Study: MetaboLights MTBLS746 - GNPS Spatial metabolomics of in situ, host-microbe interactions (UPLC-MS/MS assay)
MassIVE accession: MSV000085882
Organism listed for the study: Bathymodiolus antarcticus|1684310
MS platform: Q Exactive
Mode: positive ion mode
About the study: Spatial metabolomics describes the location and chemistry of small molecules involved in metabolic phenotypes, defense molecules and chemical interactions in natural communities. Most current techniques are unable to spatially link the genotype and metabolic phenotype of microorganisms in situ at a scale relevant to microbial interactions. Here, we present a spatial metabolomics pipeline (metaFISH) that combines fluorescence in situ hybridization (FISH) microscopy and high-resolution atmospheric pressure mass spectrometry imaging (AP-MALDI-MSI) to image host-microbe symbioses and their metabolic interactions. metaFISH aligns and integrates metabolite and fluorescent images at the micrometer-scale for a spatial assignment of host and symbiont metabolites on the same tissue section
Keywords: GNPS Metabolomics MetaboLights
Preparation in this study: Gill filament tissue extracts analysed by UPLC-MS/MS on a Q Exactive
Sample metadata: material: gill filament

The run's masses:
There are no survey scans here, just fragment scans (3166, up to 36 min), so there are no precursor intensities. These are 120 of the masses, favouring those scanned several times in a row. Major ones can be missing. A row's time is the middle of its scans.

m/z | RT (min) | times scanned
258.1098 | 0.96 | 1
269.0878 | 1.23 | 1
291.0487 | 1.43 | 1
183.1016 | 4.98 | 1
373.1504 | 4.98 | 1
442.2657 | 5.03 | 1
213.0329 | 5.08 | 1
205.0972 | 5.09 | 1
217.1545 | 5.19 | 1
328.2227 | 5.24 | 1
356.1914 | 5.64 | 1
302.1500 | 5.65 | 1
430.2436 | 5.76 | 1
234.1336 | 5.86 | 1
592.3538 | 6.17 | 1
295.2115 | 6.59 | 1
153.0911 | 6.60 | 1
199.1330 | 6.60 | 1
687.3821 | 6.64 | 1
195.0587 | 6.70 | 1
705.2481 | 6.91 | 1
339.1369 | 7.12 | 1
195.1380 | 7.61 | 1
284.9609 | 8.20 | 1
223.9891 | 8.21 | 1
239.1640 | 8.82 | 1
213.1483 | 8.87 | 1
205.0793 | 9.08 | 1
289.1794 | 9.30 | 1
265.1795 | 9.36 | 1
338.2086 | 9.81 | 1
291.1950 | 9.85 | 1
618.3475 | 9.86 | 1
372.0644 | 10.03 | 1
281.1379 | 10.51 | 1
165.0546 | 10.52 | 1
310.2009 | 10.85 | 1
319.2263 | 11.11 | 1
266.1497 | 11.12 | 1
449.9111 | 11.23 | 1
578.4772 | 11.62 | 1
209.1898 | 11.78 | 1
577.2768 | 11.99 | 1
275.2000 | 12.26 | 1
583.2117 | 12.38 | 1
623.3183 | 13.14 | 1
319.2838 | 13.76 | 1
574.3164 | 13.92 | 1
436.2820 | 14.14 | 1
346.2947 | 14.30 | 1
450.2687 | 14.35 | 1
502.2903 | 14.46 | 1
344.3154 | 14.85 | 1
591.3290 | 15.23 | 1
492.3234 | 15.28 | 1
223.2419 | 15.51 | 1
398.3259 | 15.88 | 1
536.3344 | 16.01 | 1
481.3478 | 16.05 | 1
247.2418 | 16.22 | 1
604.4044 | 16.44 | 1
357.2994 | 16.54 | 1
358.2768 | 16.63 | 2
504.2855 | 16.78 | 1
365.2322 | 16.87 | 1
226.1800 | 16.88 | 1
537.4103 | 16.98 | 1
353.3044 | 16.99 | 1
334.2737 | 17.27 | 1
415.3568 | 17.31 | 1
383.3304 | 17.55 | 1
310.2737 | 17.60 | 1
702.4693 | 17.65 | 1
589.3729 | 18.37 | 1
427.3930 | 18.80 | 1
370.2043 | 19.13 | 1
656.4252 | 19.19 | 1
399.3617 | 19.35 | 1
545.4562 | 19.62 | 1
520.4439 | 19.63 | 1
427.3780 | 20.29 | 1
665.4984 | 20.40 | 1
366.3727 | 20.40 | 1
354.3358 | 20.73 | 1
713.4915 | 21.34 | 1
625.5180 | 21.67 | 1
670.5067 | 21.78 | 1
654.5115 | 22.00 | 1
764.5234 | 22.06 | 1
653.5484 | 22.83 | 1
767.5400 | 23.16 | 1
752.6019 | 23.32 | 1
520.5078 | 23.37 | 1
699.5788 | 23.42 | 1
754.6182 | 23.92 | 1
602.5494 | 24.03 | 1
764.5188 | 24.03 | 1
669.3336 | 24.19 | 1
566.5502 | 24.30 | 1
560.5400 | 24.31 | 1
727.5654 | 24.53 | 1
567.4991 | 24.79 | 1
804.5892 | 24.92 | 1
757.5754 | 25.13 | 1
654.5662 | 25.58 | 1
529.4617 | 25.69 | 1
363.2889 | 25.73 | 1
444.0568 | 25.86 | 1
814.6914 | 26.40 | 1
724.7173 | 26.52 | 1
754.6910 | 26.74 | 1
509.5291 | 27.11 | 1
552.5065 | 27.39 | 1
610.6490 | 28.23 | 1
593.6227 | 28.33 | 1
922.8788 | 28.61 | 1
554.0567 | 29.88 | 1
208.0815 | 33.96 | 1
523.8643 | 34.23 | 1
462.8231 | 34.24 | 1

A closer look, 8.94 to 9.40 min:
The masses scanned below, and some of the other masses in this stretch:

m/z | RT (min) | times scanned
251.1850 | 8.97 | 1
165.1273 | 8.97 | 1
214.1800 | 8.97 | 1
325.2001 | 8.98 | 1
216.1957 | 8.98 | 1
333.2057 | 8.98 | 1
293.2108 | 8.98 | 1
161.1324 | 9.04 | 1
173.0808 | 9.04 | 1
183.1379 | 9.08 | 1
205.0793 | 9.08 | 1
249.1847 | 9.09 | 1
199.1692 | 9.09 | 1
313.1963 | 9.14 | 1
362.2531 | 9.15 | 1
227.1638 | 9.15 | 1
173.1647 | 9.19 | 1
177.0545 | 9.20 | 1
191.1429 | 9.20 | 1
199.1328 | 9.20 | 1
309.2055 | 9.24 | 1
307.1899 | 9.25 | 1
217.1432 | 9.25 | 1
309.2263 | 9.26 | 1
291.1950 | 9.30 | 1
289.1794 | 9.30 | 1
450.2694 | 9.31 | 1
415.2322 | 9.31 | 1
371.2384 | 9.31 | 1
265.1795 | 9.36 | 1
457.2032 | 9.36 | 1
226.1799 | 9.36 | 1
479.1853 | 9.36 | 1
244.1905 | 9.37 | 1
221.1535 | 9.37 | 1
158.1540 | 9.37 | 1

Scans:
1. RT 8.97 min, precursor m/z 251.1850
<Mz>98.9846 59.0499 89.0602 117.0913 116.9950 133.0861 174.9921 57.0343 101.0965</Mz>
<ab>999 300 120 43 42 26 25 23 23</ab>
C12H27O5+; most likely C12H26O5 as [M+H]+. No structure assigned. Some main peaks are unassigned, so the spectrum may be mixed.

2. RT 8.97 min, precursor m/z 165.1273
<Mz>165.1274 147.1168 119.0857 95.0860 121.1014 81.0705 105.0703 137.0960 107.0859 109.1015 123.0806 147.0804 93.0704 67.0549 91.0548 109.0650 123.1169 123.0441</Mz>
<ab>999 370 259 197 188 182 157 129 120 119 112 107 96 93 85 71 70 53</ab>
Composition C11H17O+; not identified further. Class: Organooxygen compounds.
Peaks:
67.0549 C5H7+ (loss of C6H10O)
81.0705 C6H9+ (loss of C5H8O)
91.0548 C7H7+ (loss of C4H10O)
93.0704 C7H9+ (loss of C4H8O)
95.0860 C7H11+ (loss of C4H6O)
105.0703 C8H9+ (loss of C3H8O)
107.0859 C8H11+ (loss of C3H6O)
109.0650 C7H9O+ (loss of C4H8)
109.1015 C8H13+ (loss of C3H4O)
119.0857 C9H11+ (loss of C2H6O)
121.1014 C9H13+ (loss of C2H4O)
123.0806 C8H11O+ (loss of C3H6)
123.1169 C9H15+ (loss of C2H2O)
137.0960 C9H13O+ (loss of C2H4)
147.1168 C11H15+ (loss of H2O)
165.1274 precursor

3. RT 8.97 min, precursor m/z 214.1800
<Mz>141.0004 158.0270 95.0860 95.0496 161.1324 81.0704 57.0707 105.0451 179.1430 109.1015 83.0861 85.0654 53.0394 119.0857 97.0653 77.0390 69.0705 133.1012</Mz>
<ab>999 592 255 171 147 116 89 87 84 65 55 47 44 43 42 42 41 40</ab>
Composition C12H24NO2+; not identified further. Some main peaks are unassigned, so the spectrum may be mixed.

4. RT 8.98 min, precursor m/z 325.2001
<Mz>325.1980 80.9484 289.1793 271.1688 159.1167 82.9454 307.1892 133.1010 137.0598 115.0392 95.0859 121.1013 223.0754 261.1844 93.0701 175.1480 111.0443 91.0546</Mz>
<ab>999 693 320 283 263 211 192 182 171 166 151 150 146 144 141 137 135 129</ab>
Precursor loses 2 H2O to 289.1793, 3 H2O to 271.1688, CH2O2 + H2O to 261.1844. Low-mass fragments fit 159.1167 C12H15+, 133.1010 C10H13+, 121.1013 C9H13+, 115.0392 C5H7O3+, 111.0443 C6H7O2+, 95.0859 C7H11+, 93.0701 C7H9+, 91.0546 C7H7+.

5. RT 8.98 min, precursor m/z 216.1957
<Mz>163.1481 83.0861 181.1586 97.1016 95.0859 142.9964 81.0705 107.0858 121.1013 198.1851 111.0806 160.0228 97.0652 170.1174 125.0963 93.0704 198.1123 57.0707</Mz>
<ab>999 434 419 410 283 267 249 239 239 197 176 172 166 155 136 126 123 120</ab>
Composition C12H26NO2+; not identified further.
Peaks:
57.0707 C4H9+
81.0705 C6H9+
83.0861 C6H11+
93.0704 C7H9+
95.0859 C7H11+
97.0652 C6H9O+
97.1016 C7H13+
107.0858 C8H11+
111.0806 C7H11O+
121.1013 C9H13+
163.1481 C12H19+ (loss of 2 H2O + NH3)
181.1586 C12H21O+ (loss of H2O + NH3)
198.1851 C12H24NO+ (loss of H2O)

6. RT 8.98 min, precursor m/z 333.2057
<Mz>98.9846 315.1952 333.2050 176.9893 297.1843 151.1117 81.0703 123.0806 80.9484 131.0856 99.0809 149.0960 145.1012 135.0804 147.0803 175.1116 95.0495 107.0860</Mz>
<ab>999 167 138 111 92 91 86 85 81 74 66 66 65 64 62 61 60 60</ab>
Composition C20H29O4+; not identified further. Some main peaks are unassigned, so the spectrum may be mixed.

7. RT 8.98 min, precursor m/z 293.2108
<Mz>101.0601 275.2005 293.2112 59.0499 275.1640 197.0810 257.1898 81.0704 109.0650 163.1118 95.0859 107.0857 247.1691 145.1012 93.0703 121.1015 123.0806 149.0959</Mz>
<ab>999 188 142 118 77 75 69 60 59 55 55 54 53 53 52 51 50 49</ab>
Composition C18H29O3+; not identified further.
Peaks:
59.0499 C3H7O+
81.0704 C6H9+
93.0703 C7H9+
95.0859 C7H11+
101.0601 C5H9O2+
107.0857 C8H11+
109.0650 C7H9O+
121.1015 C9H13+
123.0806 C8H11O+
145.1012 C11H13+
149.0959 C10H13O+
163.1118 C11H15O+
247.1691 C16H23O2+ (loss of C2H6O)
257.1898 C18H25O+ (loss of 2 H2O)
275.2005 C18H27O2+ (loss of H2O)
293.2112 precursor

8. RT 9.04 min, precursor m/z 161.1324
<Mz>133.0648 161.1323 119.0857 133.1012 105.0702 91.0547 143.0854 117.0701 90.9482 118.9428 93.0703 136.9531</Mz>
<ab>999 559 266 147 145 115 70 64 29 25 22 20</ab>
Composition C12H17+; not identified further.

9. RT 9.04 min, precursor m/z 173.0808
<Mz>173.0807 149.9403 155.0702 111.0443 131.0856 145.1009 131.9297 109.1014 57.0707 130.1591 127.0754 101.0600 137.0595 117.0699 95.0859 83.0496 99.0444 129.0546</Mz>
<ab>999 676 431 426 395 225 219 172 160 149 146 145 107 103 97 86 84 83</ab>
Composition C8H13O4+; not identified further.

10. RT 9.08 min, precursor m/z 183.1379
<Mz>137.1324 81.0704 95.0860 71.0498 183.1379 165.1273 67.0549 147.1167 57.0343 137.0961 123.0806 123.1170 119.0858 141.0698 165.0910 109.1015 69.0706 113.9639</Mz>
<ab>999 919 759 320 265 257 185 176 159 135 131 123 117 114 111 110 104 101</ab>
C11H19O2+; most likely C11H18O2 as [M+H]+. No structure assigned.
Peaks:
57.0343 C3H5O+
67.0549 C5H7+
69.0706 C5H9+
71.0498 C4H7O+
81.0704 C6H9+
95.0860 C7H11+ (loss of C4H8O2)
109.1015 C8H13+ (loss of C3H6O2)
119.0858 C9H11+
123.0806 C8H11O+ (loss of C3H8O)
123.1170 C9H15+ (loss of C2H4O2)
137.0961 C9H13O+ (loss of C2H6O)
137.1324 C10H17+ (loss of CH2O2)
147.1167 C11H15+ (loss of 2 H2O)
165.1273 C11H17O+ (loss of H2O)
183.1379 precursor

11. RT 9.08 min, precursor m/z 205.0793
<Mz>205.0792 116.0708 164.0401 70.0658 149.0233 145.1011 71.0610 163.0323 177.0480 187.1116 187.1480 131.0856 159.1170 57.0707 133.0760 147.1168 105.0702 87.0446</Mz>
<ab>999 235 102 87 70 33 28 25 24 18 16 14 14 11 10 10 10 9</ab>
Best ion formula, uncertain: C11H13N2S+. This spectrum alone may not be enough to confirm it.

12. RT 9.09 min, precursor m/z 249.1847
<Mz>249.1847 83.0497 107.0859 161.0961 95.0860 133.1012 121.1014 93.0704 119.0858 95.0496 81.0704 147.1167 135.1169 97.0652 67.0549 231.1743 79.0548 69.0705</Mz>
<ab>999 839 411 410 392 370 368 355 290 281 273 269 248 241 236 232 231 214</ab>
Composition C16H25O2+; not identified further.
Peaks:
67.0549 C5H7+
69.0705 C5H9+
79.0548 C6H7+
81.0704 C6H9+
83.0497 C5H7O+
93.0704 C7H9+
95.0496 C6H7O+
95.0860 C7H11+
97.0652 C6H9O+
107.0859 C8H11+
119.0858 C9H11+
121.1014 C9H13+
133.1012 C10H13+
135.1169 C10H15+
147.1167 C11H15+
161.0961 C11H13O+ (loss of C5H12O)
231.1743 C16H23O+ (loss of H2O)
249.1847 precursor

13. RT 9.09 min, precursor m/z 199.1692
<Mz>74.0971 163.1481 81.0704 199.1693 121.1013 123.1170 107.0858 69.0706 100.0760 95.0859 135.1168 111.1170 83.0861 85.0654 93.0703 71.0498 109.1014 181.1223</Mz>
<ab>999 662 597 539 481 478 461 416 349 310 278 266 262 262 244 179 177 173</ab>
C12H23O2+; most likely C12H22O2 as [M+H]+. No structure assigned.
Peaks:
69.0706 C5H9+
71.0498 C4H7O+
81.0704 C6H9+
83.0861 C6H11+
85.0654 C5H9O+
93.0703 C7H9+
95.0859 C7H11+
107.0858 C8H11+
109.1014 C8H13+ (loss of C4H10O2)
111.1170 C8H15+ (loss of C4H8O2)
121.1013 C9H13+
123.1170 C9H15+ (loss of C3H8O2)
135.1168 C10H15+
163.1481 C12H19+ (loss of 2 H2O)
199.1693 precursor

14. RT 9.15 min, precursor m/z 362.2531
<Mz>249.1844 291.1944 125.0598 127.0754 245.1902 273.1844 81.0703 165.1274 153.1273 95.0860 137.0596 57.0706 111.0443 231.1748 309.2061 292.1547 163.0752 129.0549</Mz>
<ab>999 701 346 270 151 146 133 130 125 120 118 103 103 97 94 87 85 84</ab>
Best ion formula, uncertain: C18H36NO6+.

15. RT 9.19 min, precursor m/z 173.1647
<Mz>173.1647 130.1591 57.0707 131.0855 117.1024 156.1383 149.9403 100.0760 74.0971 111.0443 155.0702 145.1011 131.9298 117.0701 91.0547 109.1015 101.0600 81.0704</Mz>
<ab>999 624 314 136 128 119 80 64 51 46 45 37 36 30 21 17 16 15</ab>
C9H21N2O+; most likely C9H20N2O as [M+H]+. No structure assigned. Class: Organic carbonic acids and derivatives.
Candidates for C9H20N2O [M+H]+, with the chance of each:
1,1-dibutylurea, CCCCN(CCCC)C(N)=O (26%)
none of these (74%)
Peaks:
57.0707 C4H9+
74.0971 C4H12N+ (loss of C5H9NO)
100.0760 C5H10NO+ (loss of C4H11N)
117.1024 C5H13N2O+ (loss of C4H8)
130.1591 C8H20N+ (loss of HNCO)
156.1383 C9H18NO+ (loss of NH3)
173.1647 precursor

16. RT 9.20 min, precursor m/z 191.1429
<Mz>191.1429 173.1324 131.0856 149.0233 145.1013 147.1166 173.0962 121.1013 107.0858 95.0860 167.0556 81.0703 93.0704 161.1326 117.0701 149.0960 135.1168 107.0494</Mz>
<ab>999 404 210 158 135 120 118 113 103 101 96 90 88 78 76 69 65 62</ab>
Composition C13H19O+; not identified further.
Peaks:
81.0703 C6H9+
93.0704 C7H9+ (loss of C6H10O)
95.0860 C7H11+ (loss of C6H8O)
107.0494 C7H7O+ (loss of C6H12)
107.0858 C8H11+ (loss of C5H8O)
117.0701 C9H9+ (loss of C4H10O)
121.1013 C9H13+ (loss of C4H6O)
131.0856 C10H11+ (loss of C3H8O)
135.1168 C10H15+ (loss of C3H4O)
145.1013 C11H13+ (loss of C2H6O)
147.1166 C11H15+ (loss of C2H4O)
149.0960 C10H13O+ (loss of C3H6)
161.1326 C12H17+ (loss of CH2O)
173.1324 C13H17+ (loss of H2O)
191.1429 precursor

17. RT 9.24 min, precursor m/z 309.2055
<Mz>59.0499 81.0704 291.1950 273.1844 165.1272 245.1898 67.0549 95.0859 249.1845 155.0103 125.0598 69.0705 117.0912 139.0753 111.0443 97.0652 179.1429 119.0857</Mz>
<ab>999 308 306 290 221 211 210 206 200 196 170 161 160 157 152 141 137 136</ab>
Composition C18H29O4+; not identified further.
Peaks:
59.0499 C3H7O+
67.0549 C5H7+
69.0705 C5H9+
81.0704 C6H9+
95.0859 C7H11+
97.0652 C6H9O+
111.0443 C6H7O2+
117.0912 C6H13O2+
119.0857 C9H11+
125.0598 C7H9O2+
139.0753 C8H11O2+
165.1272 C11H17O+
179.1429 C12H19O+
245.1898 C17H25O+ (loss of CH2O2 + H2O)
249.1845 C16H25O2+ (loss of C2H4O2)

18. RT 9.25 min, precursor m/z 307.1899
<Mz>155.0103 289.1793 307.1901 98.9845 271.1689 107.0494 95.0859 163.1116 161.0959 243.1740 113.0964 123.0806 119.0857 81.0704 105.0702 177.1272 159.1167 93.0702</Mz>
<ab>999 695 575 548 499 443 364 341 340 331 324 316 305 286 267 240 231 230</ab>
Composition C18H27O4+; not identified further.
Peaks:
81.0704 C6H9+
93.0702 C7H9+
95.0859 C7H11+
105.0702 C8H9+
107.0494 C7H7O+
113.0964 C7H13O+
119.0857 C9H11+
123.0806 C8H11O+
159.1167 C12H15+
161.0959 C11H13O+
163.1116 C11H15O+
177.1272 C12H17O+
243.1740 C17H23O+ (loss of CH2O2 + H2O)
307.1901 precursor

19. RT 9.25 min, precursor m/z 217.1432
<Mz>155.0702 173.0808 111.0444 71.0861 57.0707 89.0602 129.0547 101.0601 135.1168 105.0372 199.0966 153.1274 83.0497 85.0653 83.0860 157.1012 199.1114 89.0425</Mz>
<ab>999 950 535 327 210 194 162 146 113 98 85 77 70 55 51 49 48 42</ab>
C11H21O4+; most likely C11H20O4 as [M+H]+. No structure assigned.
Peaks:
57.0707 C4H9+
71.0861 C5H11+
83.0497 C5H7O+
83.0860 C6H11+
85.0653 C5H9O+
89.0602 C4H9O2+
101.0601 C5H9O2+
111.0444 C6H7O2+
129.0547 C6H9O3+ (loss of C5H12O)
135.1168 C10H15+
153.1274 C10H17O+ (loss of CH2O2 + H2O)
155.0702 C8H11O3+
173.0808 C8H13O4+ (loss of C3H8)

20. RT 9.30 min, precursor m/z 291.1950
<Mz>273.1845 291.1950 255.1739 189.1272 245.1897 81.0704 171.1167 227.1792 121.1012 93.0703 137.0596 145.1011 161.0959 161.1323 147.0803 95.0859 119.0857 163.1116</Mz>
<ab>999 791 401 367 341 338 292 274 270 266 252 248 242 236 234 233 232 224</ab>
Composition C18H27O3+; not identified further.
Peaks:
81.0704 C6H9+
93.0703 C7H9+
95.0859 C7H11+
119.0857 C9H11+
121.1012 C9H13+
137.0596 C8H9O2+
145.1011 C11H13+
147.0803 C10H11O+
161.0959 C11H13O+
161.1323 C12H17+
163.1116 C11H15O+
171.1167 C13H15+
189.1272 C13H17O+
227.1792 C17H23+ (loss of CH2O2 + H2O)
245.1897 C17H25O+ (loss of CH2O2)
255.1739 C18H23O+ (loss of 2 H2O)
291.1950 precursor

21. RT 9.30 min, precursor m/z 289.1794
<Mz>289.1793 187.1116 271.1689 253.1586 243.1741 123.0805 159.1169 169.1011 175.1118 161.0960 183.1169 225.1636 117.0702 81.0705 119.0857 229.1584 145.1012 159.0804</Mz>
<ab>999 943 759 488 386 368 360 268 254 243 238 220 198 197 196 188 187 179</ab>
Composition C18H25O3+; not identified further.
Peaks:
81.0705 C6H9+
117.0702 C9H9+
119.0857 C9H11+
123.0805 C8H11O+
145.1012 C11H13+
159.0804 C11H11O+
159.1169 C12H15+
161.0960 C11H13O+
169.1011 C13H13+
175.1118 C12H15O+
183.1169 C14H15+
187.1116 C13H15O+
225.1636 C17H21+ (loss of CH2O2 + H2O)
229.1584 C16H21O+ (loss of C2H4O2)
243.1741 C17H23O+ (loss of CH2O2)
253.1586 C18H21O+ (loss of 2 H2O)
271.1689 C18H23O2+ (loss of H2O)
289.1793 precursor

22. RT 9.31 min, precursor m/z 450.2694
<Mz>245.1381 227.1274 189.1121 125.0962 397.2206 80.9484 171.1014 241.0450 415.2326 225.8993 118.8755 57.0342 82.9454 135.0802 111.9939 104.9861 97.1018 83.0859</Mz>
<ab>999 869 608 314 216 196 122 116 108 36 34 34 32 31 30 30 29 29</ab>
Best ion formula, uncertain: C21H40NO9+.
Peaks:
125.0962 C8H13O+
171.1014 C9H15O3+
189.1121 C9H17O4+
227.1274 C12H19O4+
245.1381 C12H21O5+
415.2326 C21H35O8+ (loss of H2O + NH3)

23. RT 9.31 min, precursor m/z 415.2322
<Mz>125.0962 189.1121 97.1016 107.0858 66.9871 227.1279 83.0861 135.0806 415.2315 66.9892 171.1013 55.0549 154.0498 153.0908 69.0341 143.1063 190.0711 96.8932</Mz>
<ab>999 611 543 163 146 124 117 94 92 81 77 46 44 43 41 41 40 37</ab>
Composition C21H35O8+; not identified further.
Peaks:
55.0549 C4H7+
69.0341 C4H5O+
83.0861 C6H11+
97.1016 C7H13+
107.0858 C8H11+
125.0962 C8H13O+
135.0806 C9H11O+
143.1063 C8H15O2+
153.0908 C9H13O2+
171.1013 C9H15O3+
189.1121 C9H17O4+
227.1279 C12H19O4+
415.2315 precursor

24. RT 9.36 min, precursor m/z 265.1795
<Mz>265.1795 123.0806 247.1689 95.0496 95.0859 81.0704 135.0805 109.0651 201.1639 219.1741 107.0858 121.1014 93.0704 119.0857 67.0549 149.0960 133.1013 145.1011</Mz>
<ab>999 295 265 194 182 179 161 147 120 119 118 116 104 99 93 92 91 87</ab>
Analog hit: FA 18:2;O3 | [M+H-2H2O]+ | delta -28.0313 | -C2H4. That gives C16H25O3+. The scaffold is a hypothesis.
Peaks:
67.0549 C5H7+
81.0704 C6H9+
93.0704 C7H9+
95.0496 C6H7O+
95.0859 C7H11+
107.0858 C8H11+
109.0651 C7H9O+
119.0857 C9H11+
121.1014 C9H13+
123.0806 C8H11O+
133.1013 C10H13+
135.0805 C9H11O+
145.1011 C11H13+
149.0960 C10H13O+
201.1639 C15H21+ (loss of CH2O2 + H2O)
219.1741 C15H23O+ (loss of CH2O2)
247.1689 C16H23O2+ (loss of H2O)
265.1795 precursor

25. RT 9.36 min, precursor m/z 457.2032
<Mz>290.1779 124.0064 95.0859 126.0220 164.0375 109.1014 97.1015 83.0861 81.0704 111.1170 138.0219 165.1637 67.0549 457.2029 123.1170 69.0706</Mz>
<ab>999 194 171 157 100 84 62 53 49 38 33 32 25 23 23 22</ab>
Low-mass fragments fit 109.1014 C8H13+, 97.1015 C7H13+, 95.0859 C7H11+, 83.0861 C6H11+.

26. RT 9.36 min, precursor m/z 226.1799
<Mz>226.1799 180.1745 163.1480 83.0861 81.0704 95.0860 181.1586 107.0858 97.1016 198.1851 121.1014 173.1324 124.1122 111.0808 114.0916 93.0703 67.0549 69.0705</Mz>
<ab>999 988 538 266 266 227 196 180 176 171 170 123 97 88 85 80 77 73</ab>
Composition C13H24NO2+; not identified further.
Peaks:
67.0549 C5H7+
69.0705 C5H9+
81.0704 C6H9+
83.0861 C6H11+
93.0703 C7H9+
95.0860 C7H11+
97.1016 C7H13+
107.0858 C8H11+
111.0808 C7H11O+
114.0916 C6H12NO+
121.1014 C9H13+
124.1122 C8H14N+
163.1480 C12H19+ (loss of CH5NO2)
173.1324 C13H17+ (loss of 2 H2O + NH3)
180.1745 C12H22N+ (loss of CH2O2)
181.1586 C12H21O+ (loss of CH3NO)
198.1851 C12H24NO+ (loss of CO)
226.1799 precursor

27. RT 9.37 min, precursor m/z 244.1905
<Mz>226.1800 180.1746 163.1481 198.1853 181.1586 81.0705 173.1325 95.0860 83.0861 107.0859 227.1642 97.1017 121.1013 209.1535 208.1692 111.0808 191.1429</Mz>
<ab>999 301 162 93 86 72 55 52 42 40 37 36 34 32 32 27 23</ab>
C13H26NO3+; most likely C13H25NO3 as [M+H]+. No structure assigned. Class: Fatty Acyls.
Candidates for C13H25NO3 [M+H]+, with the chance of each:
13-amino-13-oxotridecanoic acid, NC(=O)CCCCCCCCCCCC(=O)O (in silico) (21%)
none of these (79%)
Peaks:
81.0705 C6H9+
83.0861 C6H11+
95.0860 C7H11+
107.0859 C8H11+
163.1481 C12H19+
173.1325 C13H17+
180.1746 C12H22N+ (loss of CH2O2 + H2O)
181.1586 C12H21O+ (loss of CH5NO2)
198.1853 C12H24NO+ (loss of CH2O2)
226.1800 C13H24NO2+ (loss of H2O)

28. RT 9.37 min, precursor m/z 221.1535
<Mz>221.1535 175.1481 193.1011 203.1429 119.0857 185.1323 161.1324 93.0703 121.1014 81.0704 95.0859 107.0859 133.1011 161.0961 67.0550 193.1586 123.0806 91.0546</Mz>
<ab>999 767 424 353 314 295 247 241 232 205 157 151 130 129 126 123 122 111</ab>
Composition C14H21O2+; not identified further.
Peaks:
67.0550 C5H7+
81.0704 C6H9+
91.0546 C7H7+
93.0703 C7H9+
95.0859 C7H11+
107.0859 C8H11+
119.0857 C9H11+
121.1014 C9H13+
123.0806 C8H11O+ (loss of C6H10O)
133.1011 C10H13+ (loss of C4H8O2)
161.0961 C11H13O+ (loss of C3H8O)
161.1324 C12H17+ (loss of C2H4O2)
175.1481 C13H19+ (loss of CH2O2)
185.1323 C14H17+ (loss of 2 H2O)
193.1586 C13H21O+ (loss of CO)
203.1429 C14H19O+ (loss of H2O)
221.1535 precursor

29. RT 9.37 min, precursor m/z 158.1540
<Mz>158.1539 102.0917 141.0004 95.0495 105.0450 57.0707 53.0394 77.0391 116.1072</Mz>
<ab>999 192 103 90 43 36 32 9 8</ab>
C9H20NO+; most likely C9H19NO as [M+H]+. No structure assigned.
Peaks:
53.0394 C4H5+
57.0707 C4H9+
102.0917 C5H12NO+ (loss of C4H8)
116.1072 C6H14NO+ (loss of C3H6)
158.1539 precursor

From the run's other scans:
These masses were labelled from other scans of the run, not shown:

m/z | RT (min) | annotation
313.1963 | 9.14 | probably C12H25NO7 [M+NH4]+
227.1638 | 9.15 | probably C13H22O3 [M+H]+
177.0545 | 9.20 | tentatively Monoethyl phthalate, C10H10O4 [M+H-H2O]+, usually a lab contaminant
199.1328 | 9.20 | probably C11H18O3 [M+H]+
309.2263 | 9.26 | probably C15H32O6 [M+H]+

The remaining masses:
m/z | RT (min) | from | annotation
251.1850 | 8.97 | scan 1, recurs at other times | probably C12H26O5 [M+H]+ (the spectrum may be mixed) (perhaps background, or a peak's tail)
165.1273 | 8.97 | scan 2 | C11H17O+
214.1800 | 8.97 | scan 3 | probably C12H24NO2+ (the spectrum may be mixed)
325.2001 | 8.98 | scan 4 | not assigned
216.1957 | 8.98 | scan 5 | C12H26NO2+
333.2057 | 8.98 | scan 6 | probably C20H29O4+ (the spectrum may be mixed)
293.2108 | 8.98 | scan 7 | C18H29O3+
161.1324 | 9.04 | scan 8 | probably C12H17+
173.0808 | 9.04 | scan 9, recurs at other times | probably C8H13O4+ (perhaps background, or a peak's tail)
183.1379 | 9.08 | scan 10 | probably C11H18O2 [M+H]+
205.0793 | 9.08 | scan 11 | tentatively C11H13N2S+
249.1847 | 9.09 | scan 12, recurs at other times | C16H25O2+ (perhaps background, or a peak's tail)
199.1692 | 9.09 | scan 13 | probably C12H22O2 [M+H]+
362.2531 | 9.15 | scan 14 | tentatively C18H36NO6+
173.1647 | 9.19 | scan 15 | probably C9H20N2O [M+H]+
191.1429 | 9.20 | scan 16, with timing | probably [M+H-2H2O]+ of the molecule that gives 227.1638 (C13H22O3)
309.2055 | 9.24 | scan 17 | C18H29O4+
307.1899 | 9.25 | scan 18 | C18H27O4+
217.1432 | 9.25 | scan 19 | probably C11H20O4 [M+H]+
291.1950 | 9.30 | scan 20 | C18H27O3+
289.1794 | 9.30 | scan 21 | C18H25O3+
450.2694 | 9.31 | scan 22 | tentatively C21H40NO9+
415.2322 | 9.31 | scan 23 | C21H35O8+
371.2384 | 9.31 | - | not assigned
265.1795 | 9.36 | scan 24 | C16H25O3+
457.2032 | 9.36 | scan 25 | not assigned
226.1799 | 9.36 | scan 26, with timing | probably [M+H-H2O]+ of the molecule that gives 244.1905 (C13H25NO3)
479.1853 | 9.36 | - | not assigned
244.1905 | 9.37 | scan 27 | probably C13H25NO3 [M+H]+
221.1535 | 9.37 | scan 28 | C14H21O2+
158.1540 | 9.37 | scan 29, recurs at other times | probably C9H19NO [M+H]+ (perhaps background, or a peak's tail)

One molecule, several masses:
- At 9.15 min, 2 masses probably come from one molecule, C13H22O3: 227.1638 [M+H]+ and 191.1429 [M+H-2H2O]+.
- At 9.37 min, 2 masses probably come from one molecule, C13H25NO3: 244.1905 [M+H]+ and 226.1799 [M+H-H2O]+.